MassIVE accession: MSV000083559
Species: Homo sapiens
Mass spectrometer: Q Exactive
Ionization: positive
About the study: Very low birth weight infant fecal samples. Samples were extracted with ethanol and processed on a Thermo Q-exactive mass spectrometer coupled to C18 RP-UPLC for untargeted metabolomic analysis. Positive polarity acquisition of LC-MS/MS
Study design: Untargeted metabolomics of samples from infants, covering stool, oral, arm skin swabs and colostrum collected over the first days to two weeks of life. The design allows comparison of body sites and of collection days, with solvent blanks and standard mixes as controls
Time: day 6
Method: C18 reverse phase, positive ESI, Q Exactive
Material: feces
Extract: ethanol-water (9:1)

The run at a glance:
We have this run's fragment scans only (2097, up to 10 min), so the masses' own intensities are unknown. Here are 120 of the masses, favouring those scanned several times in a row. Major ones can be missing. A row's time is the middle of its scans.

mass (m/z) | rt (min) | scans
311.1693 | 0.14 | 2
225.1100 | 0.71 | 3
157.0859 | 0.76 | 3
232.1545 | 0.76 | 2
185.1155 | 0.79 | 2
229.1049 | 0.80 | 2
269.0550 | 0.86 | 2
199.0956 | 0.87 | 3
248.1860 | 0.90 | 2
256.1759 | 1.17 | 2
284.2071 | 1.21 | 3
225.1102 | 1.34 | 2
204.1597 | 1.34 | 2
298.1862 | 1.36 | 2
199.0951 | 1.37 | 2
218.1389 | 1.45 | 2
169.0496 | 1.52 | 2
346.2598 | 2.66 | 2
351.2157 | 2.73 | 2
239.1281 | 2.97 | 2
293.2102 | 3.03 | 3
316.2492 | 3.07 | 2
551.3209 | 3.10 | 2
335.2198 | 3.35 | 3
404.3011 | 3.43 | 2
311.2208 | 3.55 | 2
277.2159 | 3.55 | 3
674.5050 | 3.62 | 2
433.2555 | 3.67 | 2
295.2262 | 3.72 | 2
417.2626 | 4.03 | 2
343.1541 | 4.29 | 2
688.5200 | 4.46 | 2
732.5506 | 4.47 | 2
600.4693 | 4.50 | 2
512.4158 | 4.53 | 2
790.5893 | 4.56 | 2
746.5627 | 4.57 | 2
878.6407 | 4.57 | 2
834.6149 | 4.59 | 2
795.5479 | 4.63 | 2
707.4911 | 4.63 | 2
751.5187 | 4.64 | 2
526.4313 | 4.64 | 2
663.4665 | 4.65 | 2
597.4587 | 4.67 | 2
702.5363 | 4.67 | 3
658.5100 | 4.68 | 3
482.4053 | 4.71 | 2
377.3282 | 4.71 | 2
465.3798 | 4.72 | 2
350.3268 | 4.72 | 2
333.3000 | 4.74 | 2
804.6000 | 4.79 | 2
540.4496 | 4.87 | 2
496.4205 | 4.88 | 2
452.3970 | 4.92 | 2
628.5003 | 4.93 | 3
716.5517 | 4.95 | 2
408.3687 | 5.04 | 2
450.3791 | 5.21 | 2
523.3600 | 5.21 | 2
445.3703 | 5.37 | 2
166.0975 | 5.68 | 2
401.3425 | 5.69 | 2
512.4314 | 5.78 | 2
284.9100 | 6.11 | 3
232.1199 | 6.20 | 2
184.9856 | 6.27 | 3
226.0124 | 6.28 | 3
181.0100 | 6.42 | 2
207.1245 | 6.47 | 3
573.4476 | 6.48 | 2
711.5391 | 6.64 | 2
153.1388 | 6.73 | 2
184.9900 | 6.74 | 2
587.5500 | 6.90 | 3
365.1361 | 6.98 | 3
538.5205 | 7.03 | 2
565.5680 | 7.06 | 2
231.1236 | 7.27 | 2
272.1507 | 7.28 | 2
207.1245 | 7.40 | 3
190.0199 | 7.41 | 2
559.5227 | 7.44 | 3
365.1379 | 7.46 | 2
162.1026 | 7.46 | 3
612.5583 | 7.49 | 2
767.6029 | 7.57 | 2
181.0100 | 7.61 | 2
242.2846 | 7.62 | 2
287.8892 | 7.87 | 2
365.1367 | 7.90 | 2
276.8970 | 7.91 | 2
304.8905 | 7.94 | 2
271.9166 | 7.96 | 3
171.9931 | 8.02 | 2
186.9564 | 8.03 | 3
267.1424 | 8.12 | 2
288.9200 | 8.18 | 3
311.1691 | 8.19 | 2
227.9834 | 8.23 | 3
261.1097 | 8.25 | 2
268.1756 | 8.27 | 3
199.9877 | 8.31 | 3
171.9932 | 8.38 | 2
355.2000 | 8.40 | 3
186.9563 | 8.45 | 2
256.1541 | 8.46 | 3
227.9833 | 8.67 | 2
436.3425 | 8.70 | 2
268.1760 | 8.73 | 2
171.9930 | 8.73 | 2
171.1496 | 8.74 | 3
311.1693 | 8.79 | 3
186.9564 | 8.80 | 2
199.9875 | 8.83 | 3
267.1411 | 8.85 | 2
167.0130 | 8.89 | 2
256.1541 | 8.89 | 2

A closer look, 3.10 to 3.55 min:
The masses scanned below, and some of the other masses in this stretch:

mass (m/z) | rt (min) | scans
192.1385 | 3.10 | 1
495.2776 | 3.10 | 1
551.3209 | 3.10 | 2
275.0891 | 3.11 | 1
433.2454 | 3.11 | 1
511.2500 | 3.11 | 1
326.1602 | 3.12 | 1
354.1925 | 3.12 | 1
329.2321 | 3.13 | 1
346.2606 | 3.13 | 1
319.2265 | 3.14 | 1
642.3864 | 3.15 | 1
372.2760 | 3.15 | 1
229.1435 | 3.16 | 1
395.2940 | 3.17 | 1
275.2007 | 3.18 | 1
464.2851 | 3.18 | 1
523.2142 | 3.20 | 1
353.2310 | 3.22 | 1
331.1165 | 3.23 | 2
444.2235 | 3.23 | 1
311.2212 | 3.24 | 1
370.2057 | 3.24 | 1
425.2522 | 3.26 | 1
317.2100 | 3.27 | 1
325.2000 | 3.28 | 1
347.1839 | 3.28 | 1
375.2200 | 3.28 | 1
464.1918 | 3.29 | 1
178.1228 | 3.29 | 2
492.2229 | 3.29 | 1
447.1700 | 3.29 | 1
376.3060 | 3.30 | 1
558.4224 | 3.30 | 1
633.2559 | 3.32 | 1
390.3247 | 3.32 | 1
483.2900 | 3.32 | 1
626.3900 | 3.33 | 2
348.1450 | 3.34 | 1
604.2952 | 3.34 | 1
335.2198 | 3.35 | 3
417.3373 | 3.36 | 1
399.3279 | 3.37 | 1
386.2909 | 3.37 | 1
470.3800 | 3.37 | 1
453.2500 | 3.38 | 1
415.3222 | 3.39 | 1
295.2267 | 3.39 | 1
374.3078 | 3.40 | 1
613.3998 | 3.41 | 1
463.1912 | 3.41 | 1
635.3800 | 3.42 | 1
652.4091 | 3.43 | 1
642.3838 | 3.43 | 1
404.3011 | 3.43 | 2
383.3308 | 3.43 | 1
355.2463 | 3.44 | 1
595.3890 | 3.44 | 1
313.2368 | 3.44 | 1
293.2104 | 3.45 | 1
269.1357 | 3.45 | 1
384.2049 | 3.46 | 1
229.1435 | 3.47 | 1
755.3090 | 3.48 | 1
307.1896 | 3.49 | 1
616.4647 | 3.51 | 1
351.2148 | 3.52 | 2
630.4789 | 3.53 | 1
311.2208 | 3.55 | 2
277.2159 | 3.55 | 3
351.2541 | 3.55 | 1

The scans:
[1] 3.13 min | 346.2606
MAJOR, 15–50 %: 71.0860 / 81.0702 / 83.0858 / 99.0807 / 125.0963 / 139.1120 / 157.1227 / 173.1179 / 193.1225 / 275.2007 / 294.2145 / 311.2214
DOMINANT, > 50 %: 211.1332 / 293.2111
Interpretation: Ion C18H36NO5+, likely [M+NH4]+ of C18H32O5; structure open. Estimated probability 0.99.
Peak formulas, by exact mass: 71.0860 C5H11+ | 81.0702 C6H9+ | 83.0858 C6H11+ | 99.0807 C6H11O+ | 125.0963 C8H13O+ | 139.1120 C9H15O+ | 157.1227 C9H17O2+ | 173.1179 C9H17O3+ | 275.2007 C18H27O2+ | 293.2111 C18H29O3+ (2 H2O + NH3 lost) | 311.2214 C18H31O4+ (H2O + NH3 lost)

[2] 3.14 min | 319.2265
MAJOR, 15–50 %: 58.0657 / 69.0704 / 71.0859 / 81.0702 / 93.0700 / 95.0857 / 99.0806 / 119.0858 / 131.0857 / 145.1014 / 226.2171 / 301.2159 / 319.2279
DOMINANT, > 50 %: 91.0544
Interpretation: Composition C20H31O3+; not identified further. Estimated probability 1.00.
Peak formulas, by exact mass: 69.0704 C5H9+ | 71.0859 C5H11+ | 81.0702 C6H9+ | 91.0544 C7H7+ | 93.0700 C7H9+ | 95.0857 C7H11+ | 99.0806 C6H11O+ | 119.0858 C9H11+ | 131.0857 C10H11+ | 145.1014 C11H13+ | 301.2159 C20H29O2+ (H2O lost) | 319.2279 C20H31O3+ (precursor)

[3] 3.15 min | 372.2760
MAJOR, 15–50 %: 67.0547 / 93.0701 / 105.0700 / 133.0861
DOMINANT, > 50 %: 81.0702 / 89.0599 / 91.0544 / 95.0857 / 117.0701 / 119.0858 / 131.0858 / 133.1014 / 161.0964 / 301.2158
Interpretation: Ion C20H38NO5+, likely [M+NH4]+ of C20H34O5; structure open. Estimated probability 0.92.
Peak formulas, by exact mass: 67.0547 C5H7+ | 81.0702 C6H9+ | 91.0544 C7H7+ | 93.0701 C7H9+ | 95.0857 C7H11+ | 105.0700 C8H9+ | 117.0701 C9H9+ | 119.0858 C9H11+ | 131.0858 C10H11+ | 161.0964 C11H13O+ | 301.2158 C20H29O2+

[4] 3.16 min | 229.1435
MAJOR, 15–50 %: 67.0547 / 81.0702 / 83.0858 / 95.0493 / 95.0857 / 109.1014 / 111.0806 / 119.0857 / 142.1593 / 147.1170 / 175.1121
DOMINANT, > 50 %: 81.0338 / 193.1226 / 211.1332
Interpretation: Composition C12H21O4+; not identified further. Estimated probability 1.00.
Peak formulas, by exact mass: 67.0547 C5H7+ | 81.0338 C5H5O+ | 81.0702 C6H9+ | 83.0858 C6H11+ | 95.0493 C6H7O+ | 95.0857 C7H11+ | 109.1014 C8H13+ | 111.0806 C7H11O+ | 119.0857 C9H11+ | 147.1170 C11H15+ | 175.1121 C12H15O+ (3 H2O lost) | 193.1226 C12H17O2+ (2 H2O lost) | 211.1332 C12H19O3+ (H2O lost)

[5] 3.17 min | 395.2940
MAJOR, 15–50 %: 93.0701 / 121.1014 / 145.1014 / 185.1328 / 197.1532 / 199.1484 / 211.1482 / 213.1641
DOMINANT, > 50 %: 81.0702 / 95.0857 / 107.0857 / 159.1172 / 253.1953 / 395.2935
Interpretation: Composition C27H39O2+; not identified further. Estimated probability 0.92.
Peak formulas, by exact mass: 81.0702 C6H9+ | 93.0701 C7H9+ | 95.0857 C7H11+ | 107.0857 C8H11+ | 121.1014 C9H13+ | 145.1014 C11H13+ | 159.1172 C12H15+ | 185.1328 C14H17+ | 197.1532 C12H21O2+ | 199.1484 C15H19+ | 211.1482 C16H19+ | 213.1641 C16H21+ | 253.1953 C19H25+ | 395.2935 C27H39O2+ (precursor)

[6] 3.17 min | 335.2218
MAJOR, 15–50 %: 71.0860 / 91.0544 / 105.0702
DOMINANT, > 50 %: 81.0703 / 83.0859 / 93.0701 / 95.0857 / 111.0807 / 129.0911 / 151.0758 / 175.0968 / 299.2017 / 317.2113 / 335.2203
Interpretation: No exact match. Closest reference: FA 18:3;O2 ([M+H-H2O]+ 293.2111), shifted by +42.0106 (+C2H2O). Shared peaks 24, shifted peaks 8. Ion formula C20H31O4+. Treat the relationship as a lead only.
Peak formulas, by exact mass: 81.0703 C6H9+ | 83.0859 C6H11+ | 91.0544 C7H7+ | 93.0701 C7H9+ | 95.0857 C7H11+ | 105.0702 C8H9+ | 111.0807 C7H11O+ | 151.0758 C9H11O2+ | 317.2113 C20H29O3+ (H2O lost) | 335.2203 C20H31O4+ (precursor)

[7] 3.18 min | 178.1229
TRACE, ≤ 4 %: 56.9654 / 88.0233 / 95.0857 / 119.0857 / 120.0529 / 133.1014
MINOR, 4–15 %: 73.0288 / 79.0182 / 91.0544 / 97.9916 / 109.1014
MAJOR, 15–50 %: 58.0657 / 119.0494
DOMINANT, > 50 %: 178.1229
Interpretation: Composition C11H16NO+; not identified further. Estimated probability 1.00.
Peak formulas, by exact mass: 58.0657 C3H8N+ | 79.0182 C5H3O+ (C6H13N lost) | 91.0544 C7H7+ (C4H9NO lost) | 95.0857 C7H11+ (C4H5NO lost) | 109.1014 C8H13+ (C3H3NO lost) | 119.0494 C8H7O+ (C3H9N lost) | 119.0857 C9H11+ (C2H5NO lost) | 178.1229 C11H16NO+ (precursor)
Ranked candidates for C11H16NO [M]+: (2-formylphenyl)methyl-trimethylazanium, C[N+](C)(C)Cc1ccccc1C=O: 16% | trimethyl(phenacyl)azanium, C[N+](C)(C)CC(=O)c1ccccc1: 9% | (3-formylphenyl)methyl-trimethylazanium, C[N+](C)(C)Cc1cccc(C=O)c1: 6% | something else: 69%

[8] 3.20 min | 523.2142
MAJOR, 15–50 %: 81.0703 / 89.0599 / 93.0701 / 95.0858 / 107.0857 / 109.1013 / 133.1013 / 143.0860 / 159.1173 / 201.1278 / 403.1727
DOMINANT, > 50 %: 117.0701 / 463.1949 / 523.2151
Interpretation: Ion C24H36NaO11+, likely [M+Na]+ of C24H36O11; structure open. This ion alone may not settle the call. Estimated probability 0.89.
Peak formulas, by exact mass: 81.0703 C6H9+ | 89.0599 C4H9O2+ | 93.0701 C7H9+ | 95.0858 C7H11+ | 107.0857 C8H11+ | 109.1013 C8H13+ | 117.0701 C9H9+ | 143.0860 C11H11+ | 159.1173 C12H15+ | 201.1278 C14H17O+ | 403.1727 C20H28NaO7+ | 463.1949 C22H32NaO9+ (C2H4O2 lost) | 523.2151 C24H36NaO11+ (precursor)

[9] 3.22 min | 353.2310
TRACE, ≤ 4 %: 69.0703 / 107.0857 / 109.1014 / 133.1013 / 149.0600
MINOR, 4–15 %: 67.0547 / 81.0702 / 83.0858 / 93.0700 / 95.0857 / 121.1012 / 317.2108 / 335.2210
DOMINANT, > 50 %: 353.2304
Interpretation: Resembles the [M+H-H2O]+ spectrum of FA 18:2;O3 (m/z 311.2217); the precursor differs by +C2H2O. (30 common, 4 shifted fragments) Ion formula C20H33O5+. The scaffold is a hypothesis.
Peak formulas, by exact mass: 67.0547 C5H7+ | 69.0703 C5H9+ | 81.0702 C6H9+ | 83.0858 C6H11+ | 93.0700 C7H9+ | 95.0857 C7H11+ | 107.0857 C8H11+ | 109.1014 C8H13+ | 121.1012 C9H13+ | 317.2108 C20H29O3+ (2 H2O lost) | 335.2210 C20H31O4+ (H2O lost) | 353.2304 C20H33O5+ (precursor)

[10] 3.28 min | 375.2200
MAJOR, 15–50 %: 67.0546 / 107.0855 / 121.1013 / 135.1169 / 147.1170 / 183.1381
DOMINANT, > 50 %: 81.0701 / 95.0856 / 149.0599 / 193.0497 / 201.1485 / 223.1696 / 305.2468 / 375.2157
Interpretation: Tentative formulas, best first: C19H35O5S+, score 0.51. The first would be C19H34O5S as [M+H]+. Under C19H35O5S+: assigned ions: 223.1696 C14H23O2+, 201.1485 C11H21O3+, 183.1381 C11H19O2+, 149.0599 C9H9O2+, 147.1170 C11H15+, 135.1169 C10H15+, 121.1013 C9H13+, 107.0855 C8H11+, 95.0856 C7H11+, 81.0701 C6H9+, 67.0546 C5H7+. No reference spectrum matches.

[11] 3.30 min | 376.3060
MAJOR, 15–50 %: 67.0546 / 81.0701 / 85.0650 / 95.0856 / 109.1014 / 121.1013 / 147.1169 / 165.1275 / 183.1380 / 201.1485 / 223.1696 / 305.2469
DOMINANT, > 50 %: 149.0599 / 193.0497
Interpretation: Ion C20H42NO5+, likely [M+NH4]+ of C20H38O5; structure open. A better scan would help confirm this. Estimated probability 0.70.
Peak formulas, by exact mass: 67.0546 C5H7+ | 81.0701 C6H9+ | 85.0650 C5H9O+ | 95.0856 C7H11+ | 109.1014 C8H13+ | 121.1013 C9H13+ | 147.1169 C11H15+ | 149.0599 C9H9O2+ | 165.1275 C11H17O+ | 183.1380 C11H19O2+ | 201.1485 C11H21O3+ | 305.2469 C20H33O2+

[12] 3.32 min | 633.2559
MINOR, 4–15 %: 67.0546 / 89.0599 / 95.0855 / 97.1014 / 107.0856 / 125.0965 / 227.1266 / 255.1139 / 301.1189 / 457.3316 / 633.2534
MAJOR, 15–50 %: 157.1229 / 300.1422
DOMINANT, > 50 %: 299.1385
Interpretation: Ion formula probably C33H37N4O9+. This spectrum alone may not be enough to confirm it. Estimated probability 0.64.
Peak formulas, by exact mass: 67.0546 C5H7+ | 95.0855 C7H11+ | 97.1014 C7H13+ | 107.0856 C8H11+ | 125.0965 C8H13O+ | 157.1229 C9H17O2+ | 255.1139 C15H15N2O2+ | 299.1385 C17H19N2O3+ | 301.1189 C16H17N2O4+ | 633.2534 C33H37N4O9+ (precursor)

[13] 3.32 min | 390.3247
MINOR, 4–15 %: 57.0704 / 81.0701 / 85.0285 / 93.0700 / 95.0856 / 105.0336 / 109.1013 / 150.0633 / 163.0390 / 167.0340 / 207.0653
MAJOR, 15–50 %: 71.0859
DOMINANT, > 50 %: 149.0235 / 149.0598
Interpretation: Fragments with one fitting formula: 95.0856 C7H11+, 85.0285 C4H5O2+, 81.0701 C6H9+, 71.0859 C5H11+, 57.0704 C4H9+. No formula scored well. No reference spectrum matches.

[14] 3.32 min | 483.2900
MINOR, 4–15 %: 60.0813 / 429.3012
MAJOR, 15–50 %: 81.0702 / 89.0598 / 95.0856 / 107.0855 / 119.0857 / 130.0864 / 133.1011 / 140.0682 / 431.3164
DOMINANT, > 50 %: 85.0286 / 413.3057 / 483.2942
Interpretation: Fragments with one fitting formula: 119.0857 C9H11+, 107.0855 C8H11+, 95.0856 C7H11+, 89.0598 C4H9O2+, 85.0286 C4H5O2+, 81.0702 C6H9+, 60.0813 C3H10N+. Often a marker: 89.0598 (polyethylene glycol unit), 85.0286 (the acylcarnitine marker); isomers are possible. No formula scored well. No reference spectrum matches.

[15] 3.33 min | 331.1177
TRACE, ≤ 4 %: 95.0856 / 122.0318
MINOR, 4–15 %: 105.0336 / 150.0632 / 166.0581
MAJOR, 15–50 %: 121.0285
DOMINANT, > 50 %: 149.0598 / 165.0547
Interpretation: Ion C18H19O6+, likely [M+H]+ of C18H18O6; structure open. Estimated probability 0.98.
Peak formulas, by exact mass: 105.0336 C7H5O+ | 121.0285 C7H5O2+ | 149.0598 C9H9O2+ | 165.0547 C9H9O3+
Ranked candidates for C18H18O6 [M+H]+: O=C(OCCOCCOC(=O)c1ccc(O)cc1)c1ccccc1 (in silico): 15% | O=C(OCCOCCOC(=O)c1ccccc1O)c1ccccc1 (in silico): 3% | something else: 82%

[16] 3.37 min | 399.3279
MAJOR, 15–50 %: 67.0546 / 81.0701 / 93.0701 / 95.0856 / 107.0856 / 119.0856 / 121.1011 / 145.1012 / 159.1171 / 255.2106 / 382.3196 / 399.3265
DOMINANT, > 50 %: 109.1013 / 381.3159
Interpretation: Ion formula probably C27H43O2+. Estimated probability 0.80.
Peak formulas, by exact mass: 67.0546 C5H7+ | 81.0701 C6H9+ | 93.0701 C7H9+ | 95.0856 C7H11+ | 107.0856 C8H11+ | 109.1013 C8H13+ | 119.0856 C9H11+ | 121.1011 C9H13+ | 145.1012 C11H13+ | 159.1171 C12H15+ | 255.2106 C19H27+ | 381.3159 C27H41O+ (H2O lost) | 399.3265 C27H43O2+ (precursor)

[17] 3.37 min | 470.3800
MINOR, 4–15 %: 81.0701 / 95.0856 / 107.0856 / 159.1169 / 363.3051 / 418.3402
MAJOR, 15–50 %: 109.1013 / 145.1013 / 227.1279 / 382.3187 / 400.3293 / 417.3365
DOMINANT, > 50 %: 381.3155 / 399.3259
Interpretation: Ion C27H52NO5+, likely [M+NH4]+ of C27H48O5; structure open. Estimated probability 0.98.
Peak formulas, by exact mass: 81.0701 C6H9+ | 95.0856 C7H11+ | 107.0856 C8H11+ | 109.1013 C8H13+ | 145.1013 C11H13+ | 159.1169 C12H15+ | 227.1279 C12H19O4+ | 381.3155 C27H41O+ | 399.3259 C27H43O2+ | 417.3365 C27H45O3+ (2 H2O + NH3 lost)
Ranked candidates for C27H48O5 [M+NH4]+: 5beta-Bufol, CC(CCCC(C)(O)CO)C1CCC2C3C(O)CC4CC(O)CCC4(C)C3CC(O)C12C: 14% | 5b-Cholestane-3a,7a,12a,24,25-pentol, CC(CCC(O)C(C)(C)O)C1CCC2C3C(O)CC4CC(O)CCC4(C)C3CC(O)C12C: 8% | 5b-Cholestane-3a,7a,12a,23R,25-pentol, CC(CC(O)CC(C)(C)O)C1CCC2C3C(O)CC4CC(O)CCC4(C)C3CC(O)C12C: 5% | 5beta-cholestane-3alpha,7alpha,12alpha,24,26-pentol, CC(CO)C(O)CCC(C)C1CCC2C3C(O)CC4CC(O)CCC4(C)C3CC(O)C12C: 4% | something else: 69%

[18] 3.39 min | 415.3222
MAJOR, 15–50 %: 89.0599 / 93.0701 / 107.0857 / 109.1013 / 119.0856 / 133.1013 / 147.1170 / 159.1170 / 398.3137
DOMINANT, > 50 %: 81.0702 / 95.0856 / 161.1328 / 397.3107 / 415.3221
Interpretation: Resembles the [M+H-H2O]+ spectrum of a known compound (CCOC(=O)CCC(C)C1CCC2C3CCC4CC(O)CCC4(C)C3CC(O)C12C, m/z 403.3207); the precursor differs by +C. (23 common, 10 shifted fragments) That gives C27H43O3+. The scaffold is a hypothesis.
Peak formulas, by exact mass: 81.0702 C6H9+ | 93.0701 C7H9+ | 95.0856 C7H11+ | 107.0857 C8H11+ | 109.1013 C8H13+ | 119.0856 C9H11+ | 147.1170 C11H15+ | 159.1170 C12H15+ | 161.1328 C12H17+ | 397.3107 C27H41O2+ (H2O lost) | 415.3221 C27H43O3+ (precursor)

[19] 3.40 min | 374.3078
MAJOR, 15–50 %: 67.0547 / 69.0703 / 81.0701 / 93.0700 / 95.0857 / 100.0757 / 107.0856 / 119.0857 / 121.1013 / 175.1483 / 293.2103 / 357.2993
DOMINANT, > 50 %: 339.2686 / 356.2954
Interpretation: Ion formula probably C24H40NO2+. Estimated probability 0.53.
Peak formulas, by exact mass: 67.0547 C5H7+ | 69.0703 C5H9+ | 81.0701 C6H9+ | 93.0700 C7H9+ | 95.0857 C7H11+ | 100.0757 C5H10NO+ | 107.0856 C8H11+ | 119.0857 C9H11+ | 121.1013 C9H13+ | 175.1483 C13H19+ | 339.2686 C24H35O+ (H2O + NH3 lost) | 356.2954 C24H38NO+ (H2O lost)
Ranked candidates: CC(CCC(N)=O)C1CCC2C3CC=C4CC(O)CCC4(C)C3CCC12C as [M+H]+: 16% | CC(CCC(N)=O)C1CCC2C3CC(O)C4CC(O)CCC4(C)C3CCC12C as [M+H-H2O]+ (in silico): 5% | something else: 79%

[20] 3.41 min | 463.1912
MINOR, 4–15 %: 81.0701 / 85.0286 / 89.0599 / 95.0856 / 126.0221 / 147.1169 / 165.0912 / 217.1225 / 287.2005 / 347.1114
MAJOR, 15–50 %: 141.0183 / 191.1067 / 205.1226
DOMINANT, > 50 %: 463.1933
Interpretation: Ion formula probably C22H32NaO9+. A better scan would help confirm this. Estimated probability 0.75.
Peak formulas, by exact mass: 81.0701 C6H9+ | 85.0286 C4H5O2+ | 89.0599 C4H9O2+ | 95.0856 C7H11+ | 141.0183 C6H5O4+ | 147.1169 C11H15+ | 165.0912 C10H13O2+ | 191.1067 C12H15O2+ | 205.1226 C13H17O2+ | 217.1225 C14H17O2+ | 287.2005 C19H27O2+ | 347.1114 C16H20NaO7+ | 463.1933 C22H32NaO9+ (precursor)

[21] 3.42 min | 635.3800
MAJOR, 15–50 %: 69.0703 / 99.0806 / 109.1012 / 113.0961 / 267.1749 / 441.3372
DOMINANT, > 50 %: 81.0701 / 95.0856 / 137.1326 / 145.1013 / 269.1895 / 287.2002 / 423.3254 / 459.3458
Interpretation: Ion formula probably C35H55O10+. Estimated probability 0.72.
Peak formulas, by exact mass: 69.0703 C5H9+ | 81.0701 C6H9+ | 95.0856 C7H11+ | 99.0806 C6H11O+ | 109.1012 C8H13+ | 113.0961 C7H13O+ | 137.1326 C10H17+ | 145.1013 C11H13+ | 267.1749 C19H23O+ | 269.1895 C19H25O+ | 287.2002 C19H27O2+ | 423.3254 C29H43O2+ | 441.3372 C29H45O3+ | 459.3458 C29H47O4+

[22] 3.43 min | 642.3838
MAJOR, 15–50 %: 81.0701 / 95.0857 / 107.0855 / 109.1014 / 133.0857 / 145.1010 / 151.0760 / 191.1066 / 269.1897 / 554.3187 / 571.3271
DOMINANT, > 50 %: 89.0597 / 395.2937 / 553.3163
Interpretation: Ion C33H56NO11+, likely [M+NH4]+ of C33H52O11; structure open. Estimated probability 0.98.
Peak formulas, by exact mass: 81.0701 C6H9+ | 89.0597 C4H9O2+ | 95.0857 C7H11+ | 107.0855 C8H11+ | 109.1014 C8H13+ | 145.1010 C11H13+ | 151.0760 C9H11O2+ | 191.1066 C12H15O2+ | 269.1897 C19H25O+ | 553.3163 C33H45O7+ | 571.3271 C33H47O8+

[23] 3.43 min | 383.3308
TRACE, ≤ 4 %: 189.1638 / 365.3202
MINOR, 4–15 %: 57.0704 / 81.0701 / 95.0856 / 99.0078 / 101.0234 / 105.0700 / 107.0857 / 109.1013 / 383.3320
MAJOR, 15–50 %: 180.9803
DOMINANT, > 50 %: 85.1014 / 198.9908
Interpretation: Composition C27H43O+; not identified further. Much of the strong signal is not assigned to this ion.

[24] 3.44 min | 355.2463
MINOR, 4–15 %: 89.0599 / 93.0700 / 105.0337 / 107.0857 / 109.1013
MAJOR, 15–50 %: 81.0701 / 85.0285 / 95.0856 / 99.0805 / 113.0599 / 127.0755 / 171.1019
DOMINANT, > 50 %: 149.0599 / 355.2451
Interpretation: Fragments with one fitting formula: 109.1013 C8H13+, 107.0857 C8H11+, 95.0856 C7H11+, 93.0700 C7H9+, 89.0599 C4H9O2+, 85.0285 C4H5O2+, 81.0701 C6H9+. Tentative formulas, best first: C20H35O5+, score 0.37. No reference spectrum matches.

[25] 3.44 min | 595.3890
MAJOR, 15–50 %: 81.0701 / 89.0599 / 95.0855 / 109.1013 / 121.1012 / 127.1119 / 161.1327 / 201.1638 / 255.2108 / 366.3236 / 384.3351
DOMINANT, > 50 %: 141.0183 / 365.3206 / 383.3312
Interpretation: Composition C33H55O9+; not identified further. Estimated probability 0.99.
Peak formulas, by exact mass: 81.0701 C6H9+ | 95.0855 C7H11+ | 109.1013 C8H13+ | 121.1012 C9H13+ | 127.1119 C8H15O+ | 141.0183 C6H5O4+ | 161.1327 C12H17+ | 201.1638 C15H21+ | 255.2108 C19H27+ | 365.3206 C27H41+ | 383.3312 C27H43O+

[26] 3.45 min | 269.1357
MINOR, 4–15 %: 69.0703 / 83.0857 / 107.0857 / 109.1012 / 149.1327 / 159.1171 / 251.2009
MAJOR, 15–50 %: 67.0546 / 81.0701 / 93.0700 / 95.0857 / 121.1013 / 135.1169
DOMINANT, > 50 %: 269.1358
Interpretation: Ion formula probably C12H22NaO5+. This spectrum alone may not be enough to confirm it. Estimated probability 0.69.
Peak formulas, by exact mass: 67.0546 C5H7+ | 69.0703 C5H9+ | 81.0701 C6H9+ | 83.0857 C6H11+ | 93.0700 C7H9+ | 95.0857 C7H11+ | 107.0857 C8H11+ | 109.1012 C8H13+ | 121.1013 C9H13+ | 135.1169 C10H15+ | 149.1327 C11H17+ | 269.1358 C12H22NaO5+ (precursor)

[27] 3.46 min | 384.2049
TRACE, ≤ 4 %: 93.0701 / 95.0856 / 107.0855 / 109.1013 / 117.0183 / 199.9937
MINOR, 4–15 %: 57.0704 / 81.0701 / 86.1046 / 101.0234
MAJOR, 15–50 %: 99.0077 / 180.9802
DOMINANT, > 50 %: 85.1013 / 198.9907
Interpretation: Ion C16H34NO7S+, likely [M+NH4]+ of C16H30O7S; structure open. Estimated probability 0.98.
Peak formulas, by exact mass: 57.0704 C4H9+ | 81.0701 C6H9+ | 85.1013 C6H13+ | 99.0077 C4H3O3+ | 101.0234 C4H5O3+ | 180.9802 C4H5O6S+ | 198.9907 C4H7O7S+
Ranked candidates for C16H30O7S [M+NH4]+: 1,4-di(hexan-2-yloxy)-1,4-dioxobutane-2-sulfonic acid, CCCCC(C)OC(=O)CC(C(=O)OC(C)CCCC)S(=O)(=O)O: 6% | CC(C)CC(C)OC(=O)CC(C(=O)OC(C)CC(C)C)S(=O)(=O)O: 5% | 1,4-bis(2-ethylbutoxy)-1,4-dioxobutane-2-sulfonic acid, CCC(CC)COC(=O)CC(C(=O)OCC(CC)CC)S(=O)(=O)O: 4% | 1,4-dihexoxy-1,4-dioxobutane-2-sulfonic acid, CCCCCCOC(=O)CC(C(=O)OCCCCCC)S(=O)(=O)O: 3% | CC(OC(=O)CC(C(=O)OC(C)C(C)(C)C)S(=O)(=O)O)C(C)(C)C: 3% | something else: 79%

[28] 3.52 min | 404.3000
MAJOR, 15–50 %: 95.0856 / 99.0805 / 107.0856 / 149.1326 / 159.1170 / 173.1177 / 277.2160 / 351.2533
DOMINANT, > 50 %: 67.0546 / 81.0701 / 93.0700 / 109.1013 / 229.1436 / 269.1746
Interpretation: Ion C21H42NO6+, likely [M+NH4]+ of C21H38O6; structure open. Estimated probability 0.97.
Peak formulas, by exact mass: 67.0546 C5H7+ | 81.0701 C6H9+ | 93.0700 C7H9+ | 95.0856 C7H11+ | 99.0805 C6H11O+ | 107.0856 C8H11+ | 109.1013 C8H13+ | 149.1326 C11H17+ | 159.1170 C12H15+ | 173.1177 C9H17O3+ | 229.1436 C12H21O4+ | 277.2160 C18H29O2+ | 351.2533 C21H35O4+ (2 H2O + NH3 lost)

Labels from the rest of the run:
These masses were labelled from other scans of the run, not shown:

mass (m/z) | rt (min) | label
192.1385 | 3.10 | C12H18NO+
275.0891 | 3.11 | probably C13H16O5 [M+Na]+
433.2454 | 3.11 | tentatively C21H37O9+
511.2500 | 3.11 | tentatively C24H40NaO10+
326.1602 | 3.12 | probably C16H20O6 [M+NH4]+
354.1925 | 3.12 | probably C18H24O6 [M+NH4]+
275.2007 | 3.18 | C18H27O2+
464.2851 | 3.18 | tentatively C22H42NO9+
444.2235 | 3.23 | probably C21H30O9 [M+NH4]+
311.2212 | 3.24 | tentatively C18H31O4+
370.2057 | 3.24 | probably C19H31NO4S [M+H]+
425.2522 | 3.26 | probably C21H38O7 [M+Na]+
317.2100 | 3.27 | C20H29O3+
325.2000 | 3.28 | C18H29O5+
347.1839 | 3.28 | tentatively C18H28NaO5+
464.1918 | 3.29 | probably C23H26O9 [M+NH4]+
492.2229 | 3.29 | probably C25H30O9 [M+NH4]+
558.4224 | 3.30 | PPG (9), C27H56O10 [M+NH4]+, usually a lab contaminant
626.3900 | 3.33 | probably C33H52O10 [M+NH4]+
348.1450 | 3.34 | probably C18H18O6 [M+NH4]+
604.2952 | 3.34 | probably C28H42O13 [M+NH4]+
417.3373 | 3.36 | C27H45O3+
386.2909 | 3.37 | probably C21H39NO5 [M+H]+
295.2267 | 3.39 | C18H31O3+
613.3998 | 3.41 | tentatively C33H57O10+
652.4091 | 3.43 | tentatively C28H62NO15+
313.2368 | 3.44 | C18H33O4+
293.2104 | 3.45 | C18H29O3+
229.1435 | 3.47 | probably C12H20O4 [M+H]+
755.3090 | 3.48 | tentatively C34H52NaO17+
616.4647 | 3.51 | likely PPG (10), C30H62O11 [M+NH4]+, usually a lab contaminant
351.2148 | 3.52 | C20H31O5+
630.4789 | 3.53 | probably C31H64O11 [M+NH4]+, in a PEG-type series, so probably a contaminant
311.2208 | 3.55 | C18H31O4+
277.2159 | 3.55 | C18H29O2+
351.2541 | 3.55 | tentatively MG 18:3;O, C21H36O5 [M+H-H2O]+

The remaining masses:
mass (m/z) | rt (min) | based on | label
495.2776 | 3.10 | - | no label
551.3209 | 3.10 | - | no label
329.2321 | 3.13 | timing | probably [M+H]+ of the molecule that gives 346.2606 (C18H32O5)
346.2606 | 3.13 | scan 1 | probably C18H32O5 [M+NH4]+
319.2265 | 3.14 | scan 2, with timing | probably [M+H-2H2O]+ of the molecule that gives 372.2760 (C20H34O5)
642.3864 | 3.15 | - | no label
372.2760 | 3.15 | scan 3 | probably C20H34O5 [M+NH4]+
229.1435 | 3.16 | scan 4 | C12H21O4+
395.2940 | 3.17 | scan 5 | C27H39O2+
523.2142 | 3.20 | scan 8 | probably C24H36O11 [M+Na]+
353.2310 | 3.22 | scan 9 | C20H33O5+
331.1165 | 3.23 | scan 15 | probably C18H18O6 [M+H]+
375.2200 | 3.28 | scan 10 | no label
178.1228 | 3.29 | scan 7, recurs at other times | C11H16NO+ (perhaps background, or a peak's tail)
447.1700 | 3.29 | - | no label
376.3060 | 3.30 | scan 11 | probably C20H38O5 [M+NH4]+
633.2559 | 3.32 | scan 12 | tentatively C33H37N4O9+
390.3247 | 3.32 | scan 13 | no label
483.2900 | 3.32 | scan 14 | no label
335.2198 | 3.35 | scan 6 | C20H31O4+
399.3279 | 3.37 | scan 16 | tentatively C27H43O2+
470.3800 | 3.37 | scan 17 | probably C27H48O5 [M+NH4]+
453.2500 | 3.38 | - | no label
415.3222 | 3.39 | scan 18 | C27H43O3+
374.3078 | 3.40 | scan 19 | tentatively C24H40NO2+
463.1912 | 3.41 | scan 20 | tentatively C22H32NaO9+
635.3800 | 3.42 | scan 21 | tentatively C35H55O10+
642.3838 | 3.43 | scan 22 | probably C33H52O11 [M+NH4]+
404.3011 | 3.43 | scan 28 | probably C21H38O6 [M+NH4]+
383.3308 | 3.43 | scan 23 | probably C27H43O+ (the spectrum may be mixed)
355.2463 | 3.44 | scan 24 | no label
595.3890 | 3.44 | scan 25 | C33H55O9+
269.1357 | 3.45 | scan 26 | tentatively C12H22NaO5+
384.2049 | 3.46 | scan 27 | probably C16H30O7S [M+NH4]+
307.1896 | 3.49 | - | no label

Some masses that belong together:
- At 3.13 min, 2 masses probably come from one molecule, C18H32O5: 346.2606 [M+NH4]+ and 329.2321 [M+H]+.
- At 3.15 min, 2 masses probably come from one molecule, C20H34O5: 372.2760 [M+NH4]+ and 319.2265 [M+H-2H2O]+.